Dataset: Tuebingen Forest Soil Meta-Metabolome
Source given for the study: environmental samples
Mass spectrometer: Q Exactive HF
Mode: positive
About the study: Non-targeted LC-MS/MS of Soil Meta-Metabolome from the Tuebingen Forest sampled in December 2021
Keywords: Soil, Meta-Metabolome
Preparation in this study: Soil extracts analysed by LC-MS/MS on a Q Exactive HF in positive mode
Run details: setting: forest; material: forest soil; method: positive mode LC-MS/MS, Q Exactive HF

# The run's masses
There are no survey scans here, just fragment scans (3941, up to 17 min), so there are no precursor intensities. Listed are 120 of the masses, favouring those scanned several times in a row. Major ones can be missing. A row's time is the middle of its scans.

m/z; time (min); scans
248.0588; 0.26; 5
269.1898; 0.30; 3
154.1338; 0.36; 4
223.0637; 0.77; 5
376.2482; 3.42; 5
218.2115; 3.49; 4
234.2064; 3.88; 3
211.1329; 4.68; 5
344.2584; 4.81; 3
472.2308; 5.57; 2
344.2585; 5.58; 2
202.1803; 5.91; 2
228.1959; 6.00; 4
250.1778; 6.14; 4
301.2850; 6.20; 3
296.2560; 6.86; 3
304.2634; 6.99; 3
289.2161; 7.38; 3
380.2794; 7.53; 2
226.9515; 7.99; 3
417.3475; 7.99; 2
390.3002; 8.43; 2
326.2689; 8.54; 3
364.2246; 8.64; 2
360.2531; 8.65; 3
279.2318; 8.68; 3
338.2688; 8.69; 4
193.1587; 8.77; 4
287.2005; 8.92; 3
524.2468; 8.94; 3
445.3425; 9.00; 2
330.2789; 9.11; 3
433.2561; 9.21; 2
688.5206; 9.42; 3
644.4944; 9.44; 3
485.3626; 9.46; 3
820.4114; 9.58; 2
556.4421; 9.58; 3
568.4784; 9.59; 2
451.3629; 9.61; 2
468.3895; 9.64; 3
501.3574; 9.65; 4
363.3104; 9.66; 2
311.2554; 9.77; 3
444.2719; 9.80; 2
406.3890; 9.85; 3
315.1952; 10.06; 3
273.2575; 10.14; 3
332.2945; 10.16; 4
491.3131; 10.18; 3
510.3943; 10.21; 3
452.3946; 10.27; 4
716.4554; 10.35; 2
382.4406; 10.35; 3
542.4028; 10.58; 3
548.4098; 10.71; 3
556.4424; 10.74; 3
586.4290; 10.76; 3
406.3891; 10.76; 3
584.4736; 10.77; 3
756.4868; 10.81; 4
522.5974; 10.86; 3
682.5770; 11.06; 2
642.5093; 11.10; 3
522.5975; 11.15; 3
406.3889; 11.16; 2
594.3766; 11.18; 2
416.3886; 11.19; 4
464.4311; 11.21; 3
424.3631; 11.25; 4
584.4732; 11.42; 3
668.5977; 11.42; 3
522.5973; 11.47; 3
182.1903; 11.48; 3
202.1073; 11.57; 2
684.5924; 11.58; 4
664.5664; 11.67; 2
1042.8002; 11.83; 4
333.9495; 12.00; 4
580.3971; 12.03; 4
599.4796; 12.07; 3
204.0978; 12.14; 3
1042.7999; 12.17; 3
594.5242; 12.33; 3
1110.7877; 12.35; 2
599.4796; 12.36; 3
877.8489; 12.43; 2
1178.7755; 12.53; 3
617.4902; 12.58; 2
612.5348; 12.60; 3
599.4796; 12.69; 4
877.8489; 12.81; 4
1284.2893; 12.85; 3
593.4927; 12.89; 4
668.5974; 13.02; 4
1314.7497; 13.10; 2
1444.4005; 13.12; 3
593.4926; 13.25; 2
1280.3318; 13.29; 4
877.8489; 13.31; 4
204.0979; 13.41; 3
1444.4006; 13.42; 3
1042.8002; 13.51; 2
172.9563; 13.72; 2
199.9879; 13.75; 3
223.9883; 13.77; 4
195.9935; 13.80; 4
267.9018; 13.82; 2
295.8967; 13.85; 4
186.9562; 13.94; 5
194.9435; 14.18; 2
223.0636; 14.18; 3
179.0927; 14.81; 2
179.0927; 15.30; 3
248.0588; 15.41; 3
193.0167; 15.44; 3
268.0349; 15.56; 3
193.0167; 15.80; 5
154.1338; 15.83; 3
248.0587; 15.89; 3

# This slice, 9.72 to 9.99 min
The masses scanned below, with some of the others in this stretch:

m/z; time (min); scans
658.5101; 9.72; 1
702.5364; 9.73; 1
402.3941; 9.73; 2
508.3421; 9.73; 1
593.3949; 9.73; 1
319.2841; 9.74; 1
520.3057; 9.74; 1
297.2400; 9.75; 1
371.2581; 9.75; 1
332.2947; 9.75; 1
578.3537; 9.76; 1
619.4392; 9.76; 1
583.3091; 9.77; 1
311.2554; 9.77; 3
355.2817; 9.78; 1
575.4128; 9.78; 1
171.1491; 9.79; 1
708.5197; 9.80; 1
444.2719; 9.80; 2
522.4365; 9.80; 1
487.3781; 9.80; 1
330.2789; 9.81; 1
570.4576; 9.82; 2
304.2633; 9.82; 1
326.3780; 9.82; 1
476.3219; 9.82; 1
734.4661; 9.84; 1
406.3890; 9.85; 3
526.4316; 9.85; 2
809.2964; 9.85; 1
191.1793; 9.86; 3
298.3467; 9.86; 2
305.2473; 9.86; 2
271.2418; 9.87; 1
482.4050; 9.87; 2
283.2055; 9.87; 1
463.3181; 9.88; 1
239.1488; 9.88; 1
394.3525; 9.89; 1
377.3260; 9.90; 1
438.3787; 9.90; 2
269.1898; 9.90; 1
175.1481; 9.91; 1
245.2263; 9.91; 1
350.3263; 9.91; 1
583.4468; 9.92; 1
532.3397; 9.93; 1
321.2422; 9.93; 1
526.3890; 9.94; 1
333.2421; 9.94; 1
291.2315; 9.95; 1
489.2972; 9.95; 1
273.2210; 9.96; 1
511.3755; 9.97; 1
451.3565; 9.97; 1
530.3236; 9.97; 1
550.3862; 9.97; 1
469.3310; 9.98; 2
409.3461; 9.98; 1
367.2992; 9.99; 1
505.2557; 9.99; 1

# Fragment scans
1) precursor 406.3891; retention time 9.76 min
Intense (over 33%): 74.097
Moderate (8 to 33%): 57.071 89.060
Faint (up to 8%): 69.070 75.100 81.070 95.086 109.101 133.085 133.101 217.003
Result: Tentative composition C23H52NO4+.
Assigned peaks: 57.071: C4H9+

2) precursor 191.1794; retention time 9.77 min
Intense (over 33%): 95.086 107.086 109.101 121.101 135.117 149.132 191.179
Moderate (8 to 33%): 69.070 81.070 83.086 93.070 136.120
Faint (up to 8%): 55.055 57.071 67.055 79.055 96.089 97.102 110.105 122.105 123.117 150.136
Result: Composition C14H23+; not identified further.
Assigned peaks: 191.179: C14H23+ precursor; 149.132: C11H17+ loss of C3H6; 135.117: C10H15+ loss of C4H8; 123.117: C9H15+ loss of C5H8; 121.101: C9H13+ loss of C5H10; 109.101: C8H13+ loss of C6H10; 107.086: C8H11+ loss of C6H12; 97.102: C7H13+ loss of C7H10; 95.086: C7H11+ loss of C7H12; 93.070: C7H9+ loss of C7H14; 83.086: C6H11+; 81.070: C6H9+; 79.055: C6H7+; 69.070: C5H9+; 67.055: C5H7+; 57.071: C4H9+; 55.055: C4H7+

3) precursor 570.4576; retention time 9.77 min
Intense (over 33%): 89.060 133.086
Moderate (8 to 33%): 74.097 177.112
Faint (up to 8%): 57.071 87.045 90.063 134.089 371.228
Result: Ion C29H64NO9+, likely [M+NH4]+ of C29H60O9; structure open. Likely class: Organooxygen compounds.
Chance of each structure for C29H60O9 [M+NH4]+: 26% CCCCCCCCCCCC(C)OCCOCCOCCOCCOCCOCCOCCOCCO; 14% CCCCCCCCCCCCCOCCOCCOCCOCCOCCOCCOCCOCCO; 4% CCCCCCCCCCC(CC)OCCOCCOCCOCCOCCOCCOCCOCCO (in silico); 3% CCCCCCC(CCCCCC)OCCOCCOCCOCCOCCOCCOCCOCCO (in silico); 53% not listed
Assigned peaks: 177.112: C8H17O4+; 133.086: C6H13O3+; 89.060: C4H9O2+; 87.045: C4H7O2+

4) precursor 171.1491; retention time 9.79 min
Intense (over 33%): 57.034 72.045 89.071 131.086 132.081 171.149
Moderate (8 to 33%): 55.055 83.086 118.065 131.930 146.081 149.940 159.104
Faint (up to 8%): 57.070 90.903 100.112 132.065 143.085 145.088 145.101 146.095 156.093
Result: Ion C9H19N2O+, likely [M+H]+ of C9H18N2O; structure open.
Chance of each structure for C9H18N2O [M+H]+: 15% 3-Cyclohexyl-1,1-dimethylurea, CN(C)C(=O)NC1CCCCC1; 85% not listed
Assigned peaks: 171.149: C9H19N2O+ precursor; 100.112: C6H14N+ loss of C3H5NO; 89.071: C3H9N2O+ loss of C6H10; 83.086: C6H11+ loss of C3H8N2O; 72.045: C3H6NO+ loss of C6H13N; 57.070: C4H9+; 57.034: C3H5O+; 55.055: C4H7+

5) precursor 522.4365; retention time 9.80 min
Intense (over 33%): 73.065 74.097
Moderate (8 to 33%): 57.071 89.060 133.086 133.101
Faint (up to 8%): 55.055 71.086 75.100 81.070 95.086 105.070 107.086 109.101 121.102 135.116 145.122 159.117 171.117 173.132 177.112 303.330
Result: Tentative composition C28H60NO7+. The call may need more than this one scan.
Assigned peaks: 133.101: C10H13+; 73.065: C4H9O+; 57.071: C4H9+; 55.055: C4H7+

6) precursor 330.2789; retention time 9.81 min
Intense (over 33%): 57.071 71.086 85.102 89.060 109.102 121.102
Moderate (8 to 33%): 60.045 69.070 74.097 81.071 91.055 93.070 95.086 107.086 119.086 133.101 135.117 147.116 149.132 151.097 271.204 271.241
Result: Composition C22H36NO+; not identified further. This scan alone may not settle the call.
Assigned peaks: 149.132: C11H17+; 147.116: C11H15+; 135.117: C10H15+; 133.101: C10H13+; 121.102: C9H13+; 119.086: C9H11+; 109.102: C8H13+; 107.086: C8H11+; 95.086: C7H11+; 93.070: C7H9+; 91.055: C7H7+; 85.102: C6H13+; 81.071: C6H9+; 74.097: C4H12N+; 71.086: C5H11+; 69.070: C5H9+; 60.045: C2H6NO+; 57.071: C4H9+

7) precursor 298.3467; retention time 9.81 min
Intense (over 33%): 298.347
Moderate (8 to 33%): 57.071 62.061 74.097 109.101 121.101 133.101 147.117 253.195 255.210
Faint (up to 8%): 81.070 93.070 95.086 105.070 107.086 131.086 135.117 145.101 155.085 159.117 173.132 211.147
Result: Tentative composition C20H44N+.

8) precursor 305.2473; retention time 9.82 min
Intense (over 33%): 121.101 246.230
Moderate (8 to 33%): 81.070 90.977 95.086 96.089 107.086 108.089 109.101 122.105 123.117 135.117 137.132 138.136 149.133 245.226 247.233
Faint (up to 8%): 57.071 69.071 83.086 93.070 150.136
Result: Composition C20H33O2+; not identified further. Some main peaks are unassigned, so the spectrum may be mixed.

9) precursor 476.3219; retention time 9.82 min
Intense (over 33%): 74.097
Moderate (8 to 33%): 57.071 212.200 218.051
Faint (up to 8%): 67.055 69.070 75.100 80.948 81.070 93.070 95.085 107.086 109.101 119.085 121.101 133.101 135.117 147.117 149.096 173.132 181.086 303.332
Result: Fragments with one fitting formula: 133.101 C10H13+, 119.085 C9H11+, 109.101 C8H13+. No confident formula. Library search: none.

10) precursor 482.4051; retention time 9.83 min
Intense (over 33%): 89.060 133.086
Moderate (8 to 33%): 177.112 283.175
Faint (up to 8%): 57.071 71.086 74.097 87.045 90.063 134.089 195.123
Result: Ion C25H56NO7+, likely [M+NH4]+ of C25H52O7; structure open. Likely class: Organooxygen compounds.
Chance of each structure for C25H52O7 [M+NH4]+: 21% CCCCCCCCCCCCCOCCOCCOCCOCCOCCOCCO; 12% CCCCCCCCCCCC(C)OCCOCCOCCOCCOCCOCCO (in silico); 3% CC(C)CCCCCCCCCCOCCOCCOCCOCCOCCOCCO; 64% not listed
Assigned peaks: 283.175: C12H27O7+

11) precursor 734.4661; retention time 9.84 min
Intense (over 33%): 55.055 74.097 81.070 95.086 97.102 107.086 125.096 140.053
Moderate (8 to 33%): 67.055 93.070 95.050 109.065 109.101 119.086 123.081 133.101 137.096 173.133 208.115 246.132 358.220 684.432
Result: Fragments with one fitting formula: 173.133 C13H17+, 137.096 C9H13O+, 133.101 C10H13+, 125.096 C8H13O+, 123.081 C8H11O+, 119.086 C9H11+, 109.101 C8H13+, 107.086 C8H11+, 97.102 C7H13+, 95.086 C7H11+, 95.050 C6H7O+, 93.070 C7H9+. No confident formula. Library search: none.

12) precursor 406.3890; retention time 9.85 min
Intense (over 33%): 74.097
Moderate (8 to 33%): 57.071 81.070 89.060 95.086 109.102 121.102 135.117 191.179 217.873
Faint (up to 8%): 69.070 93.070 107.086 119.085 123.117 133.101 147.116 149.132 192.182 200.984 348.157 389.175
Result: Tentative composition C23H52NO4+. This scan alone may not settle the call.
Assigned peaks: 191.179: C14H23+; 149.132: C11H17+; 147.116: C11H15+; 135.117: C10H15+; 133.101: C10H13+; 123.117: C9H15+; 121.102: C9H13+; 119.085: C9H11+; 109.102: C8H13+; 107.086: C8H11+; 95.086: C7H11+; 93.070: C7H9+; 81.070: C6H9+; 69.070: C5H9+; 57.071: C4H9+

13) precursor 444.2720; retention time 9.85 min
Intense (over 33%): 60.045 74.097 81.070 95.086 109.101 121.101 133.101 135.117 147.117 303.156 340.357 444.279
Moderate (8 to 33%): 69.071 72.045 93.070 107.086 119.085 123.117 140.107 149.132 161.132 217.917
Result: Fragments with one fitting formula: 149.132 C11H17+, 147.117 C11H15+, 140.107 C8H14NO+, 135.117 C10H15+, 133.101 C10H13+, 123.117 C9H15+, 121.101 C9H13+, 119.085 C9H11+, 109.101 C8H13+, 107.086 C8H11+, 95.086 C7H11+, 93.070 C7H9+, 74.097 C4H12N+, 72.045 C3H6NO+. No confident formula. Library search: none.

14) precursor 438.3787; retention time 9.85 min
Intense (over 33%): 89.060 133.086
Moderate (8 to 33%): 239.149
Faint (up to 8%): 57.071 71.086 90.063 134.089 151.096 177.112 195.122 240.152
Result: Ion C23H52NO6+, likely [M+NH4]+ of C23H48O6; structure open. Likely class: Organooxygen compounds.
Chance of each structure for C23H48O6 [M+NH4]+: 20% 2-[2-[2-[2-(2-tridecoxyethoxy)ethoxy]ethoxy]ethoxy]ethanol, CCCCCCCCCCCCCOCCOCCOCCOCCOCCO; 11% CCCCCCCCCCCC(C)OCCOCCOCCOCCOCCO (in silico); 69% not listed
Assigned peaks: 239.149: C10H23O6+; 151.096: C6H15O4+

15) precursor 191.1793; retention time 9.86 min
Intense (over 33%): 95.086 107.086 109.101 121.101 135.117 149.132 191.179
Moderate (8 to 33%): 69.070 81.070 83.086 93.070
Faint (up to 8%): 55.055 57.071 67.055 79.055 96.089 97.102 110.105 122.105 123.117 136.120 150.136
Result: Composition C14H23+; not identified further. May be an in-source fragment.
Assigned peaks: 191.179: C14H23+ precursor; 149.132: C11H17+ loss of C3H6; 135.117: C10H15+ loss of C4H8; 123.117: C9H15+ loss of C5H8; 121.101: C9H13+ loss of C5H10; 109.101: C8H13+ loss of C6H10; 107.086: C8H11+ loss of C6H12; 97.102: C7H13+ loss of C7H10; 95.086: C7H11+ loss of C7H12; 93.070: C7H9+ loss of C7H14; 83.086: C6H11+; 81.070: C6H9+; 79.055: C6H7+; 69.070: C5H9+; 67.055: C5H7+; 57.071: C4H9+; 55.055: C4H7+

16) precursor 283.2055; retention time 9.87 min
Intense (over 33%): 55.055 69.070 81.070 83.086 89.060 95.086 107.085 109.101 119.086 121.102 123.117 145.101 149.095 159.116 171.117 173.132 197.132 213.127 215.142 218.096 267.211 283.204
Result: Neutral losses: C5H8 to 215.142. Fragments with one fitting formula: 171.117 C13H15+, 145.101 C11H13+, 123.117 C9H15+, 121.102 C9H13+, 119.086 C9H11+, 109.101 C8H13+, 107.085 C8H11+, 95.086 C7H11+, 81.070 C6H9+, 69.070 C5H9+. No confident formula. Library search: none.

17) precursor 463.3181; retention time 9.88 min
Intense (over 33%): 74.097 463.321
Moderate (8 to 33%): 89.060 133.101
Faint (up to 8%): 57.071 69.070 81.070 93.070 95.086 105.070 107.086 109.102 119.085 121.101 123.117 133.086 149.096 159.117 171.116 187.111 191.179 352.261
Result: Fragments with one fitting formula: 159.117 C12H15+, 149.096 C10H13O+, 133.101 C10H13+, 133.086 C6H13O3+, 123.117 C9H15+, 121.101 C9H13+, 119.085 C9H11+, 109.102 C8H13+, 107.086 C8H11+, 105.070 C8H9+, 95.086 C7H11+, 93.070 C7H9+, 89.060 C4H9O2+, 81.070 C6H9+, 69.070 C5H9+. Often a marker: 133.086 (polyethylene glycol unit), 89.060 (polyethylene glycol unit); isomers are possible. No confident formula. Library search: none.

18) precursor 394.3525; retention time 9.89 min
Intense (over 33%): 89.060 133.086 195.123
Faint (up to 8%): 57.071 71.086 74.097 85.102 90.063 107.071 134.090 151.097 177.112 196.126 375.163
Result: Ion C21H48NO5+, likely [M+NH4]+ of C21H44O5; structure open. Likely class: Organooxygen compounds.
Chance of each structure for C21H44O5 [M+NH4]+: 13% 2-[2-[2-(2-tridecoxyethoxy)ethoxy]ethoxy]ethanol, CCCCCCCCCCCCCOCCOCCOCCOCCO; 6% 2-[2-[2-(2-tridecan-7-yloxyethoxy)ethoxy]ethoxy]ethanol, CCCCCCC(CCCCCC)OCCOCCOCCOCCO; 4% CCCCCCCCCCCC(C)OCCOCCOCCOCCO (in silico); 77% not listed
Assigned peaks: 195.123: C8H19O5+; 151.097: C6H15O4+; 107.071: C4H11O3+; 57.071: C4H9+

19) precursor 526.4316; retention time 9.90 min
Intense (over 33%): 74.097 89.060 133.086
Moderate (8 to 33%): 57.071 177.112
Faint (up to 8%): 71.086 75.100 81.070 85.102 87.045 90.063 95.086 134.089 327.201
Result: Tentative composition C27H60NO8+. Likely class: Organooxygen compounds.
Assigned peaks: 327.201: C14H31O8+; 71.086: C5H11+; 57.071: C4H9+

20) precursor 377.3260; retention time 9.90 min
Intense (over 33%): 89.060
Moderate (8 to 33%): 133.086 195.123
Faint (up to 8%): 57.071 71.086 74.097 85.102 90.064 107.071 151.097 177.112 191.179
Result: Comes out with scan 18, and together they fit one molecule, C21H44O5, as [M+NH4]+ there and [M+H]+ here. Tentatively 2-[2-[2-(2-tridecoxyethoxy)ethoxy]ethoxy]ethanol, CCCCCCCCCCCCCOCCOCCOCCOCCO or a related isomer (C21H44O5, [M+H]+). Likely class: Organooxygen compounds.
Assigned peaks: 195.123: C8H19O5+; 151.097: C6H15O4+; 107.071: C4H11O3+; 71.086: C5H11+; 57.071: C4H9+

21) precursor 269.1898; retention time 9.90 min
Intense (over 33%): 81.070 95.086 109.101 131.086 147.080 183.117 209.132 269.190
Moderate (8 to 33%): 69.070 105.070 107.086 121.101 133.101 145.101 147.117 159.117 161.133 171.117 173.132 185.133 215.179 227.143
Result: Composition C19H25O+; not identified further.
Assigned peaks: 269.190: C19H25O+ precursor; 227.143: C16H19O+ loss of C3H6; 215.179: C16H23+ loss of C3H2O; 209.132: C16H17+ loss of C3H8O; 185.133: C14H17+ loss of C5H8O; 183.117: C14H15+ loss of C5H10O; 173.132: C13H17+ loss of C6H8O; 171.117: C13H15+ loss of C6H10O; 161.133: C12H17+; 159.117: C12H15+; 147.117: C11H15+; 147.080: C10H11O+; 145.101: C11H13+; 133.101: C10H13+; 131.086: C10H11+; 121.101: C9H13+; 109.101: C8H13+; 107.086: C8H11+; 105.070: C8H9+; 95.086: C7H11+; 81.070: C6H9+; 69.070: C5H9+

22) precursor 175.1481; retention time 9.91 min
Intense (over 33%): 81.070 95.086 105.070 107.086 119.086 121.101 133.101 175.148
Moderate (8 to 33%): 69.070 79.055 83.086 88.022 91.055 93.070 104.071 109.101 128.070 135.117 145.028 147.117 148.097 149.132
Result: Composition C13H19+; not identified further.
Assigned peaks: 175.148: C13H19+ precursor; 149.132: C11H17+ loss of C2H2; 147.117: C11H15+ loss of C2H4; 135.117: C10H15+ loss of C3H4; 133.101: C10H13+ loss of C3H6; 121.101: C9H13+ loss of C4H6; 119.086: C9H11+ loss of C4H8; 109.101: C8H13+ loss of C5H6; 107.086: C8H11+ loss of C5H8; 105.070: C8H9+ loss of C5H10; 95.086: C7H11+ loss of C6H8; 93.070: C7H9+ loss of C6H10; 91.055: C7H7+ loss of C6H12; 83.086: C6H11+ loss of C7H8; 81.070: C6H9+ loss of C7H10; 79.055: C6H7+ loss of C7H12; 69.070: C5H9+

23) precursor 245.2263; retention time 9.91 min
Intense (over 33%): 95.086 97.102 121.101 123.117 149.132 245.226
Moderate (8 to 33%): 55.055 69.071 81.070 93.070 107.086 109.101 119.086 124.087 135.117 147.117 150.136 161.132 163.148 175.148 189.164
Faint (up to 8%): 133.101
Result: Composition C18H29+; not identified further.
Assigned peaks: 245.226: C18H29+ precursor; 189.164: C14H21+ loss of C4H8; 175.148: C13H19+ loss of C5H10; 163.148: C12H19+ loss of C6H10; 161.132: C12H17+ loss of C6H12; 149.132: C11H17+ loss of C7H12; 147.117: C11H15+ loss of C7H14; 135.117: C10H15+; 133.101: C10H13+; 123.117: C9H15+; 121.101: C9H13+; 119.086: C9H11+; 109.101: C8H13+; 107.086: C8H11+; 97.102: C7H13+; 95.086: C7H11+; 93.070: C7H9+; 81.070: C6H9+; 69.071: C5H9+; 55.055: C4H7+

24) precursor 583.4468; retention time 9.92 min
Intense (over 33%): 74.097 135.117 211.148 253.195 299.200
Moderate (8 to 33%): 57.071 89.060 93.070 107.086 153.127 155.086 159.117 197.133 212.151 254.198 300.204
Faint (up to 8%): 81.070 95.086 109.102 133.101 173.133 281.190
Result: Tentative composition C36H59N2O4+. This ion alone may not settle the call.
Assigned peaks: 299.200: C20H27O2+; 281.190: C20H25O+; 253.195: C19H25+; 211.148: C16H19+; 197.133: C15H17+; 173.133: C13H17+; 159.117: C12H15+; 155.086: C12H11+; 153.127: C10H17O+; 135.117: C10H15+; 133.101: C10H13+; 109.102: C8H13+; 107.086: C8H11+; 95.086: C7H11+; 93.070: C7H9+; 81.070: C6H9+; 74.097: C4H12N+; 57.071: C4H9+

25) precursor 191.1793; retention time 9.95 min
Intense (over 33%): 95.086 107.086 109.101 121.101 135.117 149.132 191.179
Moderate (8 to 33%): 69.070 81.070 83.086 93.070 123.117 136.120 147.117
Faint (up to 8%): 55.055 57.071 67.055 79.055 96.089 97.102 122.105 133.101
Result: Composition C14H23+; not identified further.
Assigned peaks: 191.179: C14H23+ precursor; 149.132: C11H17+ loss of C3H6; 147.117: C11H15+ loss of C3H8; 135.117: C10H15+ loss of C4H8; 133.101: C10H13+ loss of C4H10; 123.117: C9H15+ loss of C5H8; 121.101: C9H13+ loss of C5H10; 109.101: C8H13+ loss of C6H10; 107.086: C8H11+ loss of C6H12; 97.102: C7H13+ loss of C7H10; 95.086: C7H11+ loss of C7H12; 93.070: C7H9+ loss of C7H14; 83.086: C6H11+; 81.070: C6H9+; 79.055: C6H7+; 69.070: C5H9+; 67.055: C5H7+; 57.071: C4H9+; 55.055: C4H7+

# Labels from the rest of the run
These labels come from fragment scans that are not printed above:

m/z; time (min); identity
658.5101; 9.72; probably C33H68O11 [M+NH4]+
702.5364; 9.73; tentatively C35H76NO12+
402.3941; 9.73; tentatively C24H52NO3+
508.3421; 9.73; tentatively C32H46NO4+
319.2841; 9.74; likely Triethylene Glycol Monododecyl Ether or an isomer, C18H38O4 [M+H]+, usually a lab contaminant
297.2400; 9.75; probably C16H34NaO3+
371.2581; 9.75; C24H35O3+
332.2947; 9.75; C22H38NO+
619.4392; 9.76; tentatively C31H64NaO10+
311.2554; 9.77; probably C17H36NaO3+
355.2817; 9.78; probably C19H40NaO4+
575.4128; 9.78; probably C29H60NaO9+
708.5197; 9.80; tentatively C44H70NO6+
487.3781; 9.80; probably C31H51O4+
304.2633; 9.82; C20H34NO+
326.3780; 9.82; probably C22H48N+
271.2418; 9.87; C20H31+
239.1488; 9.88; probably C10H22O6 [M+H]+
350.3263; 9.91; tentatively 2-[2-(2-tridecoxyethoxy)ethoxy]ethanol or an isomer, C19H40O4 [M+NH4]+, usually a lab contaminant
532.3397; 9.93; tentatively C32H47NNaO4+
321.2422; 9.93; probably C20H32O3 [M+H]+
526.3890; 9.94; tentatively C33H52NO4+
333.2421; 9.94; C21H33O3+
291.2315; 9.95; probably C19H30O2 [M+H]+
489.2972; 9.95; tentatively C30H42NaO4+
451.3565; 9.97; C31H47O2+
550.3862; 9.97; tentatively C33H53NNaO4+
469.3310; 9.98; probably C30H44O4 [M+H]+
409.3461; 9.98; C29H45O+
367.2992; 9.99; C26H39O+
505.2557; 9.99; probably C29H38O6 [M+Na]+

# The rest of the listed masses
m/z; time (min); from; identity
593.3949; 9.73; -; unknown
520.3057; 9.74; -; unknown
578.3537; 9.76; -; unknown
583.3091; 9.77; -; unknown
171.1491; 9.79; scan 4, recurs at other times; probably C9H18N2O [M+H]+ (perhaps background, or a peak's tail)
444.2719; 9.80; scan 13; unknown
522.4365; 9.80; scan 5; tentatively C28H60NO7+
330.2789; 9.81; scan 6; probably C22H36NO+
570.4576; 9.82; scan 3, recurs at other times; probably C29H60O9 [M+NH4]+ (perhaps background, or a peak's tail)
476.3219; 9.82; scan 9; unknown
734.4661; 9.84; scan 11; unknown
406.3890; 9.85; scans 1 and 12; tentatively C23H52NO4+
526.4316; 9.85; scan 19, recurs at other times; tentatively C27H60NO8+ (perhaps background, or a peak's tail)
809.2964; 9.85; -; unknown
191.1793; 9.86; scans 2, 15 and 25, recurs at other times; C14H23+ (perhaps background, or a peak's tail)
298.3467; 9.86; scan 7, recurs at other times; tentatively C20H44N+ (perhaps background, or a peak's tail)
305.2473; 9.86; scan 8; probably C20H33O2+ (the spectrum may be mixed)
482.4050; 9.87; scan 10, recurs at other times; probably C25H52O7 [M+NH4]+ (perhaps background, or a peak's tail)
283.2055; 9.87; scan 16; unknown
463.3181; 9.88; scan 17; unknown
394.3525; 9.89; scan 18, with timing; probably [M+NH4]+ of the molecule that gives 377.3260 (C21H44O5), usually a lab contaminant
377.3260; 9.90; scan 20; tentatively 2-[2-[2-(2-tridecoxyethoxy)ethoxy]ethoxy]ethanol or an isomer, C21H44O5 [M+H]+, usually a lab contaminant
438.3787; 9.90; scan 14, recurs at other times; probably C23H48O6 [M+NH4]+ (perhaps background, or a peak's tail)
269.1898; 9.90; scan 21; C19H25O+
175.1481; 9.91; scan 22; C13H19+
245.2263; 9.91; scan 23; C18H29+
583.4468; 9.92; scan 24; tentatively C36H59N2O4+
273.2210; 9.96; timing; probably [M+H-H2O]+ of the molecule that gives 291.2315 (C19H30O2)
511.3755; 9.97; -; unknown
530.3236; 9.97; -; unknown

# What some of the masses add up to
- At 9.90 min, 2 masses probably come from one molecule, tentatively 2-[2-[2-(2-tridecoxyethoxy)ethoxy]ethoxy]ethanol or an isomer (C21H44O5), usually a lab contaminant: 377.3260 [M+H]+ and 394.3525 [M+NH4]+.
- At 9.95 min, 2 masses probably come from one molecule, C19H30O2: 291.2315 [M+H]+ and 273.2210 [M+H-H2O]+.